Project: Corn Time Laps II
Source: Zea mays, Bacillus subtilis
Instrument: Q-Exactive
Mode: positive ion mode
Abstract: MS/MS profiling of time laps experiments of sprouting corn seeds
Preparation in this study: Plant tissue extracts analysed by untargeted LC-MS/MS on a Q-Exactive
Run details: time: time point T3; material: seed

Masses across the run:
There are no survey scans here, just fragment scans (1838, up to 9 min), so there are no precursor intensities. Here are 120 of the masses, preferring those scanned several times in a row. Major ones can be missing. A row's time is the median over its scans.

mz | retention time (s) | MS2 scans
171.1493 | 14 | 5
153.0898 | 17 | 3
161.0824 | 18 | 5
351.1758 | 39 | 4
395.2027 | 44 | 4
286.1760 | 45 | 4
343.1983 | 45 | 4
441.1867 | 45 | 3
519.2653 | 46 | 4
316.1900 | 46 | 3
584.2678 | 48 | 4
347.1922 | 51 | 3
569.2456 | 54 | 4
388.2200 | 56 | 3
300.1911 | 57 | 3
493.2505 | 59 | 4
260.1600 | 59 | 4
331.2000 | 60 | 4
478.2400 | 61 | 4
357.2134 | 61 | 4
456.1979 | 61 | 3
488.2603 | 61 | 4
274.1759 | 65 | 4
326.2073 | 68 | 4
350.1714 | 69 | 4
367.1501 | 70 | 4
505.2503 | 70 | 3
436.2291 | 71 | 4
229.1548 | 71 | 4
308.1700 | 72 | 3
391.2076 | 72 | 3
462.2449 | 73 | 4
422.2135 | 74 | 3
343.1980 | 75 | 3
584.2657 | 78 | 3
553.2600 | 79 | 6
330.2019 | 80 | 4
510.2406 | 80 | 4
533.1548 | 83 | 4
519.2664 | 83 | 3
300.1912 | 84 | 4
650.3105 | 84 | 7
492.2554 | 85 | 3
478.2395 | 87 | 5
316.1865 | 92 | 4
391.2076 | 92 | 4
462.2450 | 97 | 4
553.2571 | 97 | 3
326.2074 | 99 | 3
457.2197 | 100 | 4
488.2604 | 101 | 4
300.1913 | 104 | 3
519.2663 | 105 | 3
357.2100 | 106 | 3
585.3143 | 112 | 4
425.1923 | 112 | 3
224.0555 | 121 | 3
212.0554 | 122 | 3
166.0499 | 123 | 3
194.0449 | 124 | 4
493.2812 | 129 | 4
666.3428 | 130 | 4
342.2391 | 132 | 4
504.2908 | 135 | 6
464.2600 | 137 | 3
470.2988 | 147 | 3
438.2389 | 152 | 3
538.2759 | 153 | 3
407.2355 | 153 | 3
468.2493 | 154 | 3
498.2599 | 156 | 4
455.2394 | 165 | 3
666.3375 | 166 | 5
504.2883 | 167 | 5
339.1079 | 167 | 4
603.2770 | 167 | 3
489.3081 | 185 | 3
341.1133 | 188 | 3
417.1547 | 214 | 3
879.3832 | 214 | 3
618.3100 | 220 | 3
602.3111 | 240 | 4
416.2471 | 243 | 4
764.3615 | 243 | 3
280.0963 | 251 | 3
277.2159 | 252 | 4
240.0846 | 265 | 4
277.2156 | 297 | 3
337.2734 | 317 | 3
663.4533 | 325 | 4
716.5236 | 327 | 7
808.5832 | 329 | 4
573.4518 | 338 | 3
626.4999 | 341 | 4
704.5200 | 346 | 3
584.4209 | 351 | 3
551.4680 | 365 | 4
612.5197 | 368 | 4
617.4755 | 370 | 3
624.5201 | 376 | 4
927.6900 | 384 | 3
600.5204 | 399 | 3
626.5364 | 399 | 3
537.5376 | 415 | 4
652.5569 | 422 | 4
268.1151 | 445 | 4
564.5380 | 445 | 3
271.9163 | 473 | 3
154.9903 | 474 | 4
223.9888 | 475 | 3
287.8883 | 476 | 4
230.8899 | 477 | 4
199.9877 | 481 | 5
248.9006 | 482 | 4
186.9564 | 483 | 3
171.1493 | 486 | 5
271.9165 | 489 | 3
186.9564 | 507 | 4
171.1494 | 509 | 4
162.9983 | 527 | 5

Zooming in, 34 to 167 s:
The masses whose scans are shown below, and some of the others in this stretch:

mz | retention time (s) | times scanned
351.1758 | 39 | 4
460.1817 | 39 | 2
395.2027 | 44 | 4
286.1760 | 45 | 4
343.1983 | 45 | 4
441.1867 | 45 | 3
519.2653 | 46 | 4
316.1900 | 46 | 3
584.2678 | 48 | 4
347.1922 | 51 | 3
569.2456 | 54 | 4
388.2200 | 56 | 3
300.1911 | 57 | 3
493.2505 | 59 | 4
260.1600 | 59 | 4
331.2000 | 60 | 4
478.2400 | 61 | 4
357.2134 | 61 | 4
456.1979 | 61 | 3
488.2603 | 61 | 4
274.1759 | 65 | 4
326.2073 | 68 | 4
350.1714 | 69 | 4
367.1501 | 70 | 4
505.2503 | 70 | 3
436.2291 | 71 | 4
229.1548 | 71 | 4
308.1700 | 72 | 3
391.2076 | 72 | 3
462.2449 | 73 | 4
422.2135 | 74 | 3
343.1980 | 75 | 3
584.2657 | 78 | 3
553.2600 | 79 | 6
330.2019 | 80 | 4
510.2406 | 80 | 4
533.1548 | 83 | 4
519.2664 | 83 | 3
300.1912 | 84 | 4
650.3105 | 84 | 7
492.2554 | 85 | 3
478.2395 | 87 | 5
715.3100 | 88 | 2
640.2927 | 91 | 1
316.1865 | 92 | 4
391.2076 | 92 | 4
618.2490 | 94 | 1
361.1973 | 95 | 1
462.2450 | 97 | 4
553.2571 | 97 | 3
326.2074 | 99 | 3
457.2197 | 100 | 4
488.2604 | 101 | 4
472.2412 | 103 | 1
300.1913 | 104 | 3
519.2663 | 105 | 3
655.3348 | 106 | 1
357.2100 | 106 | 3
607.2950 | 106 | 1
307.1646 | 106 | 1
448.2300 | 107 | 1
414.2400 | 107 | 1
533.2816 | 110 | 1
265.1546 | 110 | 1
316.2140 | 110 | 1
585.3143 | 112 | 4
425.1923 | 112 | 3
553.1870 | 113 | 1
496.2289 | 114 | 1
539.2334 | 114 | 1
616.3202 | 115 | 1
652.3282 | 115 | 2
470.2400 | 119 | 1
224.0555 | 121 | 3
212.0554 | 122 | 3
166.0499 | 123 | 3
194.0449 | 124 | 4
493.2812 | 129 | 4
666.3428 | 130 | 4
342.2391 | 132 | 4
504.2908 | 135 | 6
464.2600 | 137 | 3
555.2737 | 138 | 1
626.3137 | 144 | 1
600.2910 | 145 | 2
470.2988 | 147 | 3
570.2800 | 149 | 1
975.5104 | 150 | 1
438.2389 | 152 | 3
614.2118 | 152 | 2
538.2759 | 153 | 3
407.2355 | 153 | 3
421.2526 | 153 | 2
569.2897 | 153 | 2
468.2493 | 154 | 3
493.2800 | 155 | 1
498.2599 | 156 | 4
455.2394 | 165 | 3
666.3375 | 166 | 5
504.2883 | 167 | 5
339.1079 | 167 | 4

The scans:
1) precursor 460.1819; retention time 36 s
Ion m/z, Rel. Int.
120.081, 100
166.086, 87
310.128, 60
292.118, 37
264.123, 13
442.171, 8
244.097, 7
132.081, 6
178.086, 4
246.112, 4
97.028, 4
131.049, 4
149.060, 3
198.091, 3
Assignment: Ion C20H30NO11+, likely [M+H]+ of C20H29NO11; structure open. Estimated probability 0.90.
Assigned peaks: m/z 442.171 C20H28NO10+ (H2O lost); m/z 310.128 C15H20NO6+ (C5H10O5 lost); m/z 292.118 C15H18NO5+ (C5H12O6 lost); m/z 264.123 C14H18NO4+ (C6H12O7 lost); m/z 244.097 C14H14NO3+; m/z 178.086 C10H12NO2+; m/z 166.086 C9H12NO2+; m/z 132.081 C9H10N+; m/z 120.081 C8H10N+

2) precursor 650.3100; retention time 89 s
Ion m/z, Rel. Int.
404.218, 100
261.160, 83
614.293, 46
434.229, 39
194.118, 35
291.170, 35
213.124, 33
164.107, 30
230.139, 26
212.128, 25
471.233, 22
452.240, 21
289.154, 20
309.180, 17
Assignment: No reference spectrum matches. Formula candidates: C28H48N3O14+ 0.16.

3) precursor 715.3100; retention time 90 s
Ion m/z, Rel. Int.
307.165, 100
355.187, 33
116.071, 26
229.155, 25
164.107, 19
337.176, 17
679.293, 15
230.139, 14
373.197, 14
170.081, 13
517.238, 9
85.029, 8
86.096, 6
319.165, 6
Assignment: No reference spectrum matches. No formula scored well. Losses from the precursor: 2 H2O to 679.293. Fragments with one fitting formula: 116.071 C5H10NO2+, 86.096 C5H12N+, 85.029 C4H5O2+.

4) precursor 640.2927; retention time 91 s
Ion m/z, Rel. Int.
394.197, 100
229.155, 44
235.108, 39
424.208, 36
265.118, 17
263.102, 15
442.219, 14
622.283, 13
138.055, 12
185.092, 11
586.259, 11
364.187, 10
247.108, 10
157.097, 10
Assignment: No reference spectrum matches. Formula candidates: C26H46N3O15+ 0.10. Losses from the precursor: H2O to 622.283, 3 H2O to 586.259.

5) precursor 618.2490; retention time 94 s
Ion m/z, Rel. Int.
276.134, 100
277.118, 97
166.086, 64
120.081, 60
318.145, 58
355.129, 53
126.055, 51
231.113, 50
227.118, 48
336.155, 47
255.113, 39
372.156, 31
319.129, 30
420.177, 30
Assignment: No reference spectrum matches. No formula scored well. Fragments with one fitting formula: 120.081 C8H10N+. Often a marker: 120.081 (phenylalanine immonium); isomers are possible.

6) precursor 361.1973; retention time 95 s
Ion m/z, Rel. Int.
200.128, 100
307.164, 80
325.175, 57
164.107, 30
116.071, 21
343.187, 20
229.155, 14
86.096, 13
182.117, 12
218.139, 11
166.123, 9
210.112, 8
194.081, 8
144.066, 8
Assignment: Ion C16H29N2O7+, likely [M+H]+ of C16H28N2O7; structure open. Estimated probability 0.78.
Assigned peaks: m/z 343.187 C16H27N2O6+ (H2O lost); m/z 325.175 C16H25N2O5+ (2 H2O lost); m/z 307.164 C16H23N2O4+ (3 H2O lost); m/z 229.155 C11H21N2O3+ (C5H8O4 lost); m/z 218.139 C10H20NO4+ (C6H9NO3 lost); m/z 210.112 C11H16NO3+ (C5H13NO4 lost); m/z 200.128 C10H18NO3+ (C6H11NO4 lost); m/z 194.081 C10H12NO3+; m/z 182.117 C10H16NO2+ (C6H13NO5 lost); m/z 166.123 C10H16NO+ (C6H13NO6 lost); m/z 164.107 C10H14NO+ (C6H15NO6 lost); m/z 144.066 C6H10NO3+; m/z 116.071 C5H10NO2+; m/z 86.096 C5H12N+

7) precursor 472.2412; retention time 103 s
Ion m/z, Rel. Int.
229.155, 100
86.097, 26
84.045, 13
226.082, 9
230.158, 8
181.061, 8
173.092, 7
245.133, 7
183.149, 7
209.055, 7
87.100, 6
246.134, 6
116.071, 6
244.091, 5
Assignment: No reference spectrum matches. No formula scored well. Fragments with one fitting formula: 116.071 C5H10NO2+, 86.097 C5H12N+, 84.045 C4H6NO+. Often a marker: 86.097 (leucine or isoleucine immonium); isomers are possible.

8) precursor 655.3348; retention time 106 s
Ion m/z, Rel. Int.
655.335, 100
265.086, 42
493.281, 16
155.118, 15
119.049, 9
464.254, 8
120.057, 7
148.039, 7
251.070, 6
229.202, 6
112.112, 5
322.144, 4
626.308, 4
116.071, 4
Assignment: Ion C34H47N4O9+, likely [M+H]+ of C34H46N4O9; structure open. Estimated probability 0.89.
Assigned peaks: m/z 655.335 C34H47N4O9+ precursor; m/z 626.308 C33H44N3O9+ (CH3N lost); m/z 493.281 C28H37N4O4+ (C6H10O5 lost); m/z 464.254 C27H34N3O4+ (C7H13NO5 lost); m/z 322.144 C20H20NO3+; m/z 265.086 C17H13O3+; m/z 251.070 C16H11O3+; m/z 229.202 C11H25N4O+; m/z 155.118 C8H15N2O+; m/z 148.039 C8H6NO2+; m/z 120.057 C8H8O+•; m/z 119.049 C8H7O+; m/z 116.071 C5H10NO2+; m/z 112.112 C7H14N+

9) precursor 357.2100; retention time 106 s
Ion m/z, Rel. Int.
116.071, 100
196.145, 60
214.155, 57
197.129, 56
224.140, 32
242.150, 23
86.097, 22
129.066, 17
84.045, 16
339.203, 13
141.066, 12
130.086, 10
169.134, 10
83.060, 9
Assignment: Ion C16H29N4O5+, likely [M+H]+ of C16H28N4O5; structure open. Estimated probability 0.73.
Assigned peaks: m/z 339.203 C16H27N4O4+ (H2O lost); m/z 242.150 C11H20N3O3+ (C5H9NO2 lost); m/z 224.140 C11H18N3O2+ (C5H11NO3 lost); m/z 214.155 C10H20N3O2+ (C6H9NO3 lost); m/z 197.129 C10H17N2O2+ (C6H12N2O3 lost); m/z 196.145 C10H18N3O+ (C6H11NO4 lost); m/z 169.134 C9H17N2O+ (C7H12N2O4 lost); m/z 141.066 C6H9N2O2+; m/z 130.086 C6H12NO2+; m/z 129.066 C5H9N2O2+; m/z 116.071 C5H10NO2+; m/z 86.097 C5H12N+; m/z 84.045 C4H6NO+; m/z 83.060 C4H7N2+

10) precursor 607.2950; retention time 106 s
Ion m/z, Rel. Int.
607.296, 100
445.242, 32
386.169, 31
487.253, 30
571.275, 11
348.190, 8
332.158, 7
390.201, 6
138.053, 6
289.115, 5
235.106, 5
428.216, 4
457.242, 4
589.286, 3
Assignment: Ion C27H44N4NaO10+, likely [M+Na]+ of C27H44N4O10; structure open. Another ion of the same compound would help confirm this. Estimated probability 0.80.
Assigned peaks: m/z 607.296 C27H44N4NaO10+ precursor; m/z 589.286 C27H42N4NaO9+ (H2O lost); m/z 445.242 C21H34N4NaO5+ (C6H10O5 lost); m/z 428.216 C21H31N3NaO5+ (C6H13NO5 lost); m/z 386.169 C18H25N3NaO5+; m/z 332.158 C15H23N3NaO4+; m/z 235.106 C10H16N2NaO3+; m/z 138.053 C5H9NNaO2+

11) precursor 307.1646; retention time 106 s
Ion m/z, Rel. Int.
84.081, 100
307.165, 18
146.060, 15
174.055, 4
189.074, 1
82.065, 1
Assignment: Tentative composition C16H23N2O4+. Estimated probability 0.53.
Ranked candidates for C16H22N2O4 [M+H]+: COC(=O)C(Cc1ccc(O)cc1)NC(=O)C1CCCN1C (0.13); other (0.87)
Assigned peaks: m/z 307.165 C16H23N2O4+ precursor; m/z 146.060 C9H8NO+ (C7H15NO3 lost); m/z 84.081 C5H10N+

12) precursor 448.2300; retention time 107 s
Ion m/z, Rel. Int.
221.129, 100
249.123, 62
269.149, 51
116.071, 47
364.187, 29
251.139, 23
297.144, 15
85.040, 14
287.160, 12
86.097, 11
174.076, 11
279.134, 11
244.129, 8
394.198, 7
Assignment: Ion C19H34N3O9+, likely [M+H]+ of C19H33N3O9; structure open. Estimated probability 0.80.
Ranked candidates for C19H33N3O9 [M+H]+: CC(C)CC(NC(=O)CNCC(=O)C(O)C(O)C(O)CO)C(=O)N1CCCC1C(=O)O (in silico) (0.12); CCC(C)C(NC(=O)CNCC(=O)C(O)C(O)C(O)CO)C(=O)N1CCCC1C(=O)O (in silico) (0.05); other (0.83)
Assigned peaks: m/z 394.198 C19H28N3O6+ (3 H2O lost); m/z 364.187 C18H26N3O5+; m/z 297.144 C14H21N2O5+ (C5H13NO4 lost); m/z 287.160 C13H23N2O5+ (C6H11NO4 lost); m/z 269.149 C13H21N2O4+ (C6H13NO5 lost); m/z 251.139 C13H19N2O3+ (C6H15NO6 lost); m/z 244.129 C10H18N3O4+; m/z 221.129 C12H17N2O2+; m/z 174.076 C7H12NO4+; m/z 116.071 C5H10NO2+; m/z 86.097 C5H12N+; m/z 85.040 C3H5N2O+

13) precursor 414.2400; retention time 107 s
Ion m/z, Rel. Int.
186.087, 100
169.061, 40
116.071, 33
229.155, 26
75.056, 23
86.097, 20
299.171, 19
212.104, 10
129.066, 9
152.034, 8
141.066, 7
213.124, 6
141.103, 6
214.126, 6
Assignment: Ion C19H33N4O6+, likely [M+H]+ of C19H32N4O6; structure open. What was isolated is the M+1 isotope of that ion. Estimated probability 0.74.

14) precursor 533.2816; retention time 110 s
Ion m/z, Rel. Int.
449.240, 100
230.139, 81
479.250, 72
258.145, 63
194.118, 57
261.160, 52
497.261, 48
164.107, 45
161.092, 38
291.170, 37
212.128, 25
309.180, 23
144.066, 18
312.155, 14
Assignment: Ion C23H41N4O10+, likely [M+H]+ of C23H40N4O10; structure open. Estimated probability 0.88.
Assigned peaks: m/z 497.261 C23H37N4O8+ (2 H2O lost); m/z 479.250 C23H35N4O7+ (3 H2O lost); m/z 312.155 C14H22N3O5+; m/z 309.180 C16H25N2O4+; m/z 291.170 C16H23N2O3+; m/z 261.160 C15H21N2O2+; m/z 258.145 C11H20N3O4+; m/z 230.139 C11H20NO4+; m/z 212.128 C11H18NO3+; m/z 194.118 C11H16NO2+; m/z 164.107 C10H14NO+; m/z 161.092 C6H13N2O3+; m/z 144.066 C6H10NO3+

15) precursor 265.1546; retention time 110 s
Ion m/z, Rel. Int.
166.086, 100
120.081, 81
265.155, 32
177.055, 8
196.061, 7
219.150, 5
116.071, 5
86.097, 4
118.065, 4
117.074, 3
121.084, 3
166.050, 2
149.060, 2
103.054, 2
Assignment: [M+H]+ of C14H20N2O3; a weak lead is 2-(5-aminopentanoylamino)-3-phenylpropanoic acid, NCCCCC(=O)NC(Cc1ccccc1)C(=O)O or something close to it. Estimated probability 0.51. Class: Carboxylic acids and derivatives.
Ranked candidates for C14H20N2O3 [M+H]+: 2-(5-aminopentanoylamino)-3-phenylpropanoic acid, NCCCCC(=O)NC(Cc1ccccc1)C(=O)O (0.24); 2-(4-aminopentanoylamino)-3-phenylpropanoic acid, CC(N)CCC(=O)NC(Cc1ccccc1)C(=O)O (0.11); 2-[(4-amino-2-methylbutanoyl)amino]-3-phenylpropanoic acid, CC(CCN)C(=O)NC(Cc1ccccc1)C(=O)O (0.04); other (0.61)
Assigned peaks: m/z 265.155 C14H21N2O3+ precursor; m/z 219.150 C13H19N2O+ (CH2O2 lost); m/z 177.055 C10H9O3+ (C4H12N2 lost); m/z 166.086 C9H12NO2+ (C5H9NO lost); m/z 120.081 C8H10N+ (C6H11NO3 lost); m/z 116.071 C5H10NO2+ (C9H11NO lost)

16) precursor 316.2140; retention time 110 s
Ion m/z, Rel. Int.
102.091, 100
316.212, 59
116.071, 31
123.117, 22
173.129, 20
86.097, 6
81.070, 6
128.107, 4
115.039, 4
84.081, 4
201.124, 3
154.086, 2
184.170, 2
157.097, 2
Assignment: Tentative composition C16H30NO5+. This scan alone may not settle the call. Estimated probability 0.73.
Ranked candidates for C16H29NO5 [M+H]+: COC(=O)CCC(=O)OCCN1C(C)(C)CC(O)CC1(C)C (0.22); other (0.78)
Assigned peaks: m/z 316.212 C16H30NO5+ precursor; m/z 128.107 C7H14NO+ (C9H16O4 lost); m/z 123.117 C9H15+ (C7H15NO5 lost); m/z 116.071 C5H10NO2+; m/z 115.039 C5H7O3+; m/z 102.091 C5H12NO+; m/z 86.097 C5H12N+; m/z 81.070 C6H9+

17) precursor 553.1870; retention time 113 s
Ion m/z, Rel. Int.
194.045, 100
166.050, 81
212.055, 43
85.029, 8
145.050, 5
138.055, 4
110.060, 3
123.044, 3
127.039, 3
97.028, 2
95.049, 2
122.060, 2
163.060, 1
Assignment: [M+NH4]+ of C21H29NO15; a weak lead is DIBOA dihexose, COc1ccc2c(c1)OC(OC1OC(CO)C(O)C(OC3OC(CO)C(O)C(O)C3O)C1O)C(=O)N2O or something close to it. Estimated probability 0.53.
Ranked candidates for C21H29NO15 [M+NH4]+: DIBOA dihexose, COc1ccc2c(c1)OC(OC1OC(CO)C(O)C(OC3OC(CO)C(O)C(O)C3O)C1O)C(=O)N2O (0.26); COc1ccc2c(c1)OC(OC1OC(CO)C(O)C(O)C1O)C(=O)N2OC1OC(CO)C(O)C(O)C1O (0.13); COc1ccc2c(c1)OC(OC1OC(COC3OC(CO)C(O)C(O)C3O)C(O)C(O)C1O)C(=O)N2O (in silico) (0.05); COc1ccc2c(c1)OC(OC1OC(CO)C(OC3OC(CO)C(O)C(O)C3O)C(O)C1O)C(=O)N2O (in silico) (0.03); DIMBOA + O-Hex-Hex, COc1ccc2c(c1)OC(OC1OC(CO)C(O)C(O)C1OC1OC(CO)C(O)C(O)C1O)C(=O)N2O (in silico) (0.03); other (0.50)
Assigned peaks: m/z 212.055 C9H10NO5+; m/z 194.045 C9H8NO4+; m/z 166.050 C8H8NO3+; m/z 145.050 C6H9O4+; m/z 85.029 C4H5O2+

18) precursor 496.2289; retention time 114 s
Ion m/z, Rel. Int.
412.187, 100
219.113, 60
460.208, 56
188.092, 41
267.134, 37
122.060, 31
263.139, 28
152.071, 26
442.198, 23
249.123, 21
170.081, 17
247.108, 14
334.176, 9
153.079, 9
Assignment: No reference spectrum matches. Formula candidates: C23H34N3O9+ 0.24. Losses from the precursor: 2 H2O to 460.208, 3 H2O to 442.198.

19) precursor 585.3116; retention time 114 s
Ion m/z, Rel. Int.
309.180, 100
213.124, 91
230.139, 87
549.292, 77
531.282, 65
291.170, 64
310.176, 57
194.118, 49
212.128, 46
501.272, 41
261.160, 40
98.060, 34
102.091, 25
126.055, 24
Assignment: Ion C27H45N4O10+, likely [M+H]+ of C27H44N4O10; structure open. Estimated probability 0.88.
Ranked candidates for C27H44N4O10 [M+H]+: CC(C)CC(NCC(=O)C(O)C(O)C(O)CO)C(=O)N1CCCC1C(=O)N1CCCC1C(=O)N1CCCC1C(=O)O (in silico) (0.11); CCC(C)C(NCC(=O)C(O)C(O)C(O)CO)C(=O)N1CCCC1C(=O)N1CCCC1C(=O)N1CCCC1C(=O)O (in silico) (0.03); other (0.86)
Assigned peaks: m/z 549.292 C27H41N4O8+ (2 H2O lost); m/z 531.282 C27H39N4O7+ (3 H2O lost); m/z 310.176 C15H24N3O4+; m/z 309.180 C16H25N2O4+; m/z 291.170 C16H23N2O3+; m/z 261.160 C15H21N2O2+; m/z 230.139 C11H20NO4+; m/z 213.124 C10H17N2O3+; m/z 212.128 C11H18NO3+; m/z 194.118 C11H16NO2+; m/z 126.055 C6H8NO2+; m/z 102.091 C5H12NO+; m/z 98.060 C5H8NO+

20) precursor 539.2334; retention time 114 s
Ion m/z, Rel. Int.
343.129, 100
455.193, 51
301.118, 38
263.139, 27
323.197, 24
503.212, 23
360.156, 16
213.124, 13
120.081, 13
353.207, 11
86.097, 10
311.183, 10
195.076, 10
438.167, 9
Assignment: Tentative composition C24H35N4O10+. Estimated probability 0.56.
Ranked candidates for C24H34N4O10 [M+H]+: NC(=O)CC(NCC(=O)C(O)C(O)C(O)CO)C(=O)N1CCCC1C(=O)NC(Cc1ccccc1)C(=O)O (in silico) (0.11); other (0.89)
Assigned peaks: m/z 503.212 C24H31N4O8+ (2 H2O lost); m/z 438.167 C23H24N3O6+; m/z 360.156 C18H22N3O5+ (C6H13NO5 lost); m/z 353.207 C18H29N2O5+ (C6H6N2O5 lost); m/z 343.129 C18H19N2O5+ (C6H16N2O5 lost); m/z 323.197 C17H27N2O4+; m/z 311.183 C12H27N2O7+; m/z 301.118 C16H17N2O4+; m/z 263.139 C14H19N2O3+; m/z 213.124 C10H17N2O3+; m/z 195.076 C9H11N2O3+; m/z 120.081 C8H10N+; m/z 86.097 C5H12N+

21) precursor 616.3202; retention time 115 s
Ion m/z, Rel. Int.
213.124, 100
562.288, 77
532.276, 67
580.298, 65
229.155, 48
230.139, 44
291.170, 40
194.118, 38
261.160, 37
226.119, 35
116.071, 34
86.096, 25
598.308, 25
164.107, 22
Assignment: Tentative composition C27H46N5O11+. Estimated probability 0.67.
Ranked candidates for C27H45N5O11 [M+H]+: CC(C)CC(NCC(=O)C(O)C(O)C(O)CO)C(=O)NC(CCC(N)=O)C(=O)N1CCCC1C(=O)N1CCCC1C(=O)O (in silico) (0.11); other (0.89)
Assigned peaks: m/z 598.308 C27H44N5O10+ (H2O lost); m/z 580.298 C27H42N5O9+ (2 H2O lost); m/z 562.288 C27H40N5O8+ (3 H2O lost); m/z 291.170 C16H23N2O3+; m/z 261.160 C15H21N2O2+; m/z 229.155 C11H21N2O3+; m/z 226.119 C10H16N3O3+; m/z 213.124 C10H17N2O3+; m/z 194.118 C11H16NO2+; m/z 164.107 C10H14NO+; m/z 116.071 C5H10NO2+; m/z 86.096 C5H12N+

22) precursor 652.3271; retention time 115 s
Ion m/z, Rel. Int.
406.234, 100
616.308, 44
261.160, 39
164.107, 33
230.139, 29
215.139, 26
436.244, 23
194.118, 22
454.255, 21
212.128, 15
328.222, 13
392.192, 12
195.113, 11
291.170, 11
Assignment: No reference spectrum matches. Formula candidates: C28H50N3O14+ 0.08. Losses from the precursor: 2 H2O to 616.308, C12H20O10 to 328.222.

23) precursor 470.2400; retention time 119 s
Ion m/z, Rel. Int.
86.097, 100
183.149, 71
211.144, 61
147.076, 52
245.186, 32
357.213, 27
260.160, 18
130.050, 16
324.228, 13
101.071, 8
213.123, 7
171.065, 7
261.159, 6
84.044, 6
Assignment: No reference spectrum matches. No formula scored well. Fragments with one fitting formula: 130.050 C5H8NO3+, 101.071 C4H9N2O+, 86.097 C5H12N+, 84.044 C4H6NO+. Often a marker: 86.097 (leucine or isoleucine immonium); isomers are possible.

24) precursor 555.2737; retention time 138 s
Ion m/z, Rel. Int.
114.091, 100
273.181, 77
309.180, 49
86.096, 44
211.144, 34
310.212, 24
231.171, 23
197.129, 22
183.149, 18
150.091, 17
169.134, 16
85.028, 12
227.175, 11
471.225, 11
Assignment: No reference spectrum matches. No formula scored well. Losses from the precursor: C12H20O10 to 231.171. Fragments with one fitting formula: 86.096 C5H12N+, 85.028 C4H5O2+. Often a marker: 86.096 (leucine or isoleucine immonium); isomers are possible.

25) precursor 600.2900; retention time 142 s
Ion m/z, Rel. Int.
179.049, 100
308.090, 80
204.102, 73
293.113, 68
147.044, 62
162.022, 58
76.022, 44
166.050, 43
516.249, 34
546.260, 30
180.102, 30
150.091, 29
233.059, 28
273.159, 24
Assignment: Ion C31H42N3O9+, likely [M+H]+ of C31H41N3O9; structure open. This scan alone may not settle the call. Estimated probability 0.87.
Ranked candidates for C31H41N3O9 [M+H]+: O=C(C=Cc1ccc(O)cc1)NCCCN(CCCCNCC(=O)C(O)C(O)C(O)CO)C(=O)C=Cc1ccc(O)cc1 (in silico) (0.12); other (0.88)
Assigned peaks: m/z 546.260 C31H36N3O6+ (3 H2O lost); m/z 516.249 C30H34N3O5+; m/z 308.090 C18H14NO4+; m/z 293.113 C14H17N2O5+; m/z 273.159 C16H21N2O2+; m/z 233.059 C16H9O2+; m/z 204.102 C12H14NO2+; m/z 180.102 C10H14NO2+; m/z 179.049 C13H7O+; m/z 166.050 C8H8NO3+; m/z 150.091 C9H12NO+; m/z 147.044 C9H7O2+

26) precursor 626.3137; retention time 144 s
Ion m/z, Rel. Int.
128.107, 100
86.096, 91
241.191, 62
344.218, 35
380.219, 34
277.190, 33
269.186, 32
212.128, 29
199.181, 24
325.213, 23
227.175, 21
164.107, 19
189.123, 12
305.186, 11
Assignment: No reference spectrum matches. No formula scored well. Fragments with one fitting formula: 86.096 C5H12N+. Often a marker: 86.096 (leucine or isoleucine immonium); isomers are possible.

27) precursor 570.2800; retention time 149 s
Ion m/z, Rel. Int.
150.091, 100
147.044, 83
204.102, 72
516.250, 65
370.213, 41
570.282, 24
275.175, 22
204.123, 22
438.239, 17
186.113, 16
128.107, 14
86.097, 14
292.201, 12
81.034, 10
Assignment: Ion C30H40N3O8+, likely [M+H]+ of C30H39N3O8; structure open. Estimated probability 0.73.
Assigned peaks: m/z 570.282 C30H40N3O8+ precursor; m/z 516.250 C30H34N3O5+ (3 H2O lost); m/z 438.239 C25H32N3O4+ (C5H8O4 lost); m/z 370.213 C21H28N3O3+; m/z 292.201 C16H26N3O2+; m/z 275.175 C16H23N2O2+; m/z 204.123 C9H18NO4+; m/z 204.102 C12H14NO2+; m/z 186.113 C9H16NO3+; m/z 150.091 C9H12NO+; m/z 147.044 C9H7O2+; m/z 128.107 C7H14NO+; m/z 86.097 C5H12N+; m/z 81.034 C5H5O+

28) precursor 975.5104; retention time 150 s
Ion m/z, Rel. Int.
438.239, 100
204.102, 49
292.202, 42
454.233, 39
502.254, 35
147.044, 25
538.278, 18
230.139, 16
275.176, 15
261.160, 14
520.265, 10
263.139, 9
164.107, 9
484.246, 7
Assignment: Tentative composition C48H72N8NaO12+. Another ion of the same compound would help confirm this. Estimated probability 0.65.
Assigned peaks: m/z 263.139 C14H19N2O3+; m/z 204.102 C12H14NO2+; m/z 164.107 C10H14NO+; m/z 147.044 C9H7O2+

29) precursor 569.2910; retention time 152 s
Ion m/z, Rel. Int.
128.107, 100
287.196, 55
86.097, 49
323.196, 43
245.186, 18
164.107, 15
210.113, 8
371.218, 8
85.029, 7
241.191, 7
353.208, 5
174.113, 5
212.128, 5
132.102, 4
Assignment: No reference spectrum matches. No formula scored well. Losses from the precursor: C12H20O10 to 245.186. Fragments with one fitting formula: 86.097 C5H12N+, 85.029 C4H5O2+. Often a marker: 86.097 (leucine or isoleucine immonium); isomers are possible.

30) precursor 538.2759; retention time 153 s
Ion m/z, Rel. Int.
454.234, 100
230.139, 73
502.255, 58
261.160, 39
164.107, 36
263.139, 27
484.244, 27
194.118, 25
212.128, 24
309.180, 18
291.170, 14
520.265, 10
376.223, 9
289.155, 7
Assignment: Ion C26H40N3O9+, likely [M+H]+ of C26H39N3O9; structure open. Estimated probability 0.87.
Ranked candidates for C26H39N3O9 [M+H]+: CC(C)CC(NCC(=O)C(O)C(O)C(O)CO)C(=O)N1CCCC1C(=O)NC(Cc1ccccc1)C(=O)O (in silico) (0.11); CCC(C)C(NCC(=O)C(O)C(O)C(O)CO)C(=O)N1CCCC1C(=O)NC(Cc1ccccc1)C(=O)O (in silico) (0.05); other (0.84)
Assigned peaks: m/z 520.265 C26H38N3O8+ (H2O lost); m/z 502.255 C26H36N3O7+ (2 H2O lost); m/z 484.244 C26H34N3O6+ (3 H2O lost); m/z 454.234 C25H32N3O5+; m/z 376.223 C20H30N3O4+ (C6H10O5 lost); m/z 309.180 C16H25N2O4+; m/z 291.170 C16H23N2O3+; m/z 289.155 C16H21N2O3+; m/z 263.139 C14H19N2O3+; m/z 261.160 C15H21N2O2+; m/z 230.139 C11H20NO4+; m/z 212.128 C11H18NO3+; m/z 194.118 C11H16NO2+; m/z 164.107 C10H14NO+

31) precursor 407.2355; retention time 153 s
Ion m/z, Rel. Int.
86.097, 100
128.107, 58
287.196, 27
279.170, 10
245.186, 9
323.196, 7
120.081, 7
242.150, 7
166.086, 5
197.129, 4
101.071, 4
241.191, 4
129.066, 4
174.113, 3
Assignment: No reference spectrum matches. No formula scored well. Fragments with one fitting formula: 120.081 C8H10N+, 86.097 C5H12N+. Often a marker: 86.097 (leucine or isoleucine immonium); isomers are possible.

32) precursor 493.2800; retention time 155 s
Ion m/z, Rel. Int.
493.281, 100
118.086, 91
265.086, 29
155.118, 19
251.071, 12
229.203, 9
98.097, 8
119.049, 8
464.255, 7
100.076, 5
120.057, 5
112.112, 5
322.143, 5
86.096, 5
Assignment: [M+H]+ of C28H36N4O4; a weak lead is O=C1C2c3cc(ccc3OC2c2ccc(O)cc2)C2CC(O)=NCCCN1CCCCNCCCN2 or something close to it. Estimated probability 0.51.
Ranked candidates for C28H36N4O4 [M+H]+: O=C1C2c3cc(ccc3OC2c2ccc(O)cc2)C2CC(O)=NCCCN1CCCCNCCCN2 (0.35); O=C1CC2NCCCNCCCCN(CCCN1)C(=O)C=Cc1ccc(O)c(c1)Oc1ccc2cc1 (0.12); O=C1CC2NCCCNCCCCN(CCCN1)C(=O)C1c3c(cccc32)OC1c1ccc(O)cc1 (0.11); O=C1CC2NCCCCNCCCN(CCCN1)C(=O)C1c3cc2ccc3OC1c1ccc(O)cc1 (0.06); other (0.36)
Assigned peaks: m/z 493.281 C28H37N4O4+ precursor; m/z 464.255 C27H34N3O4+ (CH3N lost); m/z 322.143 C20H20NO3+ (C8H17N3O lost); m/z 265.086 C17H13O3+; m/z 251.071 C16H11O3+; m/z 229.203 C11H25N4O+; m/z 155.118 C8H15N2O+; m/z 119.049 C8H7O+; m/z 118.086 C5H12NO2+; m/z 112.112 C7H14N+; m/z 100.076 C5H10NO+; m/z 98.097 C6H12N+; m/z 86.096 C5H12N+

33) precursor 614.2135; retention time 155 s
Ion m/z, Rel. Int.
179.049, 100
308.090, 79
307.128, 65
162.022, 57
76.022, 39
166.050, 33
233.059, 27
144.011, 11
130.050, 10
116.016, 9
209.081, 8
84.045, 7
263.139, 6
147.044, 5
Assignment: Tentative composition C25H36N5O11S+. Estimated probability 0.56.
Assigned peaks: m/z 263.139 C14H19N2O3+; m/z 166.050 C8H8NO3+; m/z 162.022 C5H8NO3S+; m/z 147.044 C9H7O2+; m/z 144.011 C5H6NO2S+; m/z 130.050 C5H8NO3+; m/z 116.016 C4H6NOS+; m/z 84.045 C4H6NO+; m/z 76.022 C2H6NS+

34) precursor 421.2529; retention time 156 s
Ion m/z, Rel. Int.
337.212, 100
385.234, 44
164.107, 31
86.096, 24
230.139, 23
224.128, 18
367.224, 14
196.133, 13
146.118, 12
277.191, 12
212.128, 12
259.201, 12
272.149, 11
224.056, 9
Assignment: Tentative composition C19H37N2O8+. Estimated probability 0.56.
Ranked candidates for C19H36N2O8 [M+H]+: COC(=O)C(CC(C)C)NC(=O)C(CC(C)C)NCC(=O)C(O)C(O)C(O)CO (in silico) (0.15); other (0.85)
Assigned peaks: m/z 385.234 C19H33N2O6+ (2 H2O lost); m/z 367.224 C19H31N2O5+ (3 H2O lost); m/z 337.212 C18H29N2O4+; m/z 277.191 C16H25N2O2+; m/z 272.149 C13H22NO5+ (C6H15NO3 lost); m/z 259.201 C13H27N2O3+ (C6H10O5 lost); m/z 230.139 C11H20NO4+ (C8H17NO4 lost); m/z 224.128 C12H18NO3+; m/z 224.056 C10H10NO5+; m/z 212.128 C11H18NO3+; m/z 196.133 C11H18NO2+; m/z 164.107 C10H14NO+; m/z 146.118 C7H16NO2+; m/z 86.096 C5H12N+

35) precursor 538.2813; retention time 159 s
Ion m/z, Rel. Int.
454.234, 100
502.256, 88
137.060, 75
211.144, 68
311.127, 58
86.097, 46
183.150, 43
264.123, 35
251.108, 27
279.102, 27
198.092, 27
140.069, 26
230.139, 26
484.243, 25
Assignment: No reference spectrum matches. No formula scored well. Fragments with one fitting formula: 86.097 C5H12N+. Often a marker: 86.097 (leucine or isoleucine immonium); isomers are possible.

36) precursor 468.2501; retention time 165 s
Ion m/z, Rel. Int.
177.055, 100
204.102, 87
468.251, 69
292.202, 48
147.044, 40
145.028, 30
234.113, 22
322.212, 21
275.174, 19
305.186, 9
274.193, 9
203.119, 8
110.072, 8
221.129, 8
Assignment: [M+H]+ of C26H33N3O5; a weak lead is COc1cc(C=CC(=O)NCCCCN(CCCN)C(=O)C=Cc2ccc(O)cc2)ccc1O or something close to it. Estimated probability 0.53. Class: Cinnamic acids and derivatives.
Ranked candidates for C26H33N3O5 [M+H]+: COc1cc(C=CC(=O)NCCCCN(CCCN)C(=O)C=Cc2ccc(O)cc2)ccc1O (0.12); COc1cc(C=CC(=O)NCCCCNCCCNC(=O)C=Cc2ccc(O)cc2)ccc1O (0.11); COc1cc(C=CC(=O)N(CCCCN)CCCNC(=O)C=Cc2ccc(O)cc2)ccc1O (0.10); COc1cc(C=CC(=O)NCCCNCCCCNC(=O)C=Cc2ccc(O)cc2)ccc1O (0.05); other (0.62)
Assigned peaks: m/z 468.251 C26H34N3O5+ precursor; m/z 322.212 C17H28N3O3+ (C9H6O2 lost); m/z 305.186 C17H25N2O3+ (C9H9NO2 lost); m/z 292.202 C16H26N3O2+ (C10H8O3 lost); m/z 275.174 C16H23N2O2+ (C10H11NO3 lost); m/z 234.113 C13H16NO3+; m/z 221.129 C12H17N2O2+; m/z 204.102 C12H14NO2+; m/z 203.119 C12H15N2O+; m/z 177.055 C10H9O3+; m/z 147.044 C9H7O2+; m/z 145.028 C9H5O2+; m/z 110.072 C5H8N3+

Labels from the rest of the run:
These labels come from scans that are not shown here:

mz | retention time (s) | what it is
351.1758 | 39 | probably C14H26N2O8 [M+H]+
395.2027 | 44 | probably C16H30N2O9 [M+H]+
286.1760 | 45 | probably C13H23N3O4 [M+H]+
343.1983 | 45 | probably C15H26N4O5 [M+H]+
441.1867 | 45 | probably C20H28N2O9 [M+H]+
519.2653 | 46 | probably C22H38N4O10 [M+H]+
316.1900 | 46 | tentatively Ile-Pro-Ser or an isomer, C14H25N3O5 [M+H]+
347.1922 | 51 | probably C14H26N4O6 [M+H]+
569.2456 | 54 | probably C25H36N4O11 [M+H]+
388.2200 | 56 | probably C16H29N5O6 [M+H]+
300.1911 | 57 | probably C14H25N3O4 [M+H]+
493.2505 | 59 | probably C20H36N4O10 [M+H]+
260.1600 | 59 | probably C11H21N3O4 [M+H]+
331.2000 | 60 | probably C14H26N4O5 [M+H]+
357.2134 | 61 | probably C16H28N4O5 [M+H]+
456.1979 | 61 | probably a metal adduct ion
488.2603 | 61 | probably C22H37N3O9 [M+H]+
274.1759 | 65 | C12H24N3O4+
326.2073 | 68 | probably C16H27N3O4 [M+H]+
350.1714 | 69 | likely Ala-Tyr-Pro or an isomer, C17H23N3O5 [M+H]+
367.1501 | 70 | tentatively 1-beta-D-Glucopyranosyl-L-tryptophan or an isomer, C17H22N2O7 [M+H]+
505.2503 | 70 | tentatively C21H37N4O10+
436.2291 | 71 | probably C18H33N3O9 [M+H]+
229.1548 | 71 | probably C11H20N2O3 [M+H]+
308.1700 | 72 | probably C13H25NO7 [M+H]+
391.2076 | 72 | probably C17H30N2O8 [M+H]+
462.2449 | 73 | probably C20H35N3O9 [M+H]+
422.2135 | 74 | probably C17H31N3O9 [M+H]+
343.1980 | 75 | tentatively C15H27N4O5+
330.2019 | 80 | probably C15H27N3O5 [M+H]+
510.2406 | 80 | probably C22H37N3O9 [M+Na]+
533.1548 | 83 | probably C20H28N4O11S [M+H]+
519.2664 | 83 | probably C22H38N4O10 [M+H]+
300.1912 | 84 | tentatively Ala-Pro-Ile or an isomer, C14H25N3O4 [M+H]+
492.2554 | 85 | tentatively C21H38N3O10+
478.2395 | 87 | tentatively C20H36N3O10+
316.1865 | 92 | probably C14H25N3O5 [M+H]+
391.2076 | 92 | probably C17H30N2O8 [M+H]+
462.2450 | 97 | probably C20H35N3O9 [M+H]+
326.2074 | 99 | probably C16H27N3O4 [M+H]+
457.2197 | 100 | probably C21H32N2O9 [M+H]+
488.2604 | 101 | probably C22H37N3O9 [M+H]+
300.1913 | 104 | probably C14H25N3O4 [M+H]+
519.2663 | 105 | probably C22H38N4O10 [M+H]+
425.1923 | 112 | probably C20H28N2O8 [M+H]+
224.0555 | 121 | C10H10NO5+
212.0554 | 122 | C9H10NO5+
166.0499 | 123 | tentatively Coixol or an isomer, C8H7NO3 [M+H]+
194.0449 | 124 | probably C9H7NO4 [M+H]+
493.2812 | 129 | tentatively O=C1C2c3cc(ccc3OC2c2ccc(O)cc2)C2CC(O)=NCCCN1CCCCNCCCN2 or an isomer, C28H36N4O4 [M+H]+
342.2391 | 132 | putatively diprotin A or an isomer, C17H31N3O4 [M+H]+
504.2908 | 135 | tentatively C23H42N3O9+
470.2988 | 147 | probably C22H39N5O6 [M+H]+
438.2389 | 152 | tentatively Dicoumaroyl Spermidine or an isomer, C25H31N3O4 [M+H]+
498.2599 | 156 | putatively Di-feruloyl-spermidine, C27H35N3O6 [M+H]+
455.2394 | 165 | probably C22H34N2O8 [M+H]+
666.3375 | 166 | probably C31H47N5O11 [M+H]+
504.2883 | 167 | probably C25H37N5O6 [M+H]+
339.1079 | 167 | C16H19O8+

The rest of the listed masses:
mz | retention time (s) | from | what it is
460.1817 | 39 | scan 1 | probably C20H29NO11 [M+H]+
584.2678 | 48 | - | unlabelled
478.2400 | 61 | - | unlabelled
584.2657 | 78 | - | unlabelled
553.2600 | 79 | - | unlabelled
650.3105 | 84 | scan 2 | unlabelled
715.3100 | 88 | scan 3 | unlabelled
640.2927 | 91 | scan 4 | unlabelled
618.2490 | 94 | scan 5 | unlabelled
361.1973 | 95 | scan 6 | probably C16H28N2O7 [M+H]+
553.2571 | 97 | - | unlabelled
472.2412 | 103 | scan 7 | unlabelled
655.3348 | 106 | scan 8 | probably C34H46N4O9 [M+H]+
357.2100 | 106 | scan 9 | probably C16H28N4O5 [M+H]+
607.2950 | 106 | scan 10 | probably C27H44N4O10 [M+Na]+
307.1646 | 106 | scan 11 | tentatively C16H23N2O4+
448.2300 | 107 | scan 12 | probably C19H33N3O9 [M+H]+
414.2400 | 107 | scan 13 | perhaps an isotope peak of C19H33N4O6+
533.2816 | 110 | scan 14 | probably C23H40N4O10 [M+H]+
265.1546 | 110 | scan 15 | tentatively 2-(5-aminopentanoylamino)-3-phenylpropanoic acid or an isomer, C14H20N2O3 [M+H]+
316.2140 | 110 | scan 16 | tentatively C16H30NO5+
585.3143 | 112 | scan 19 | probably C27H44N4O10 [M+H]+
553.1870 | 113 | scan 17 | tentatively DIBOA dihexose or an isomer, C21H29NO15 [M+NH4]+
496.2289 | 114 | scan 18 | unlabelled
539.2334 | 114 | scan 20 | tentatively C24H35N4O10+
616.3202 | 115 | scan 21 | tentatively C27H46N5O11+
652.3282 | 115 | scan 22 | unlabelled
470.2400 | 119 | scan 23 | unlabelled
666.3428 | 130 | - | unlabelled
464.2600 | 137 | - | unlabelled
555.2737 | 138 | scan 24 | unlabelled
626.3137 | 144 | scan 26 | unlabelled
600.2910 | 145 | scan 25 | probably C31H41N3O9 [M+H]+
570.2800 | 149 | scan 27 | probably C30H39N3O8 [M+H]+
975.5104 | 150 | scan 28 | tentatively C48H72N8NaO12+
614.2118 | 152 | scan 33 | tentatively C25H36N5O11S+
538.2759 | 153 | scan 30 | probably C26H39N3O9 [M+H]+
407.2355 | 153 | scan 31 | unlabelled
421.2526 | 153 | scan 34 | tentatively C19H37N2O8+
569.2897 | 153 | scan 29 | unlabelled
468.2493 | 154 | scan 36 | tentatively COc1cc(C=CC(=O)NCCCCN(CCCN)C(=O)C=Cc2ccc(O)cc2)ccc1O or an isomer, C26H33N3O5 [M+H]+
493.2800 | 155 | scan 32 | tentatively O=C1C2c3cc(ccc3OC2c2ccc(O)cc2)C2CC(O)=NCCCN1CCCCNCCCN2 or an isomer, C28H36N4O4 [M+H]+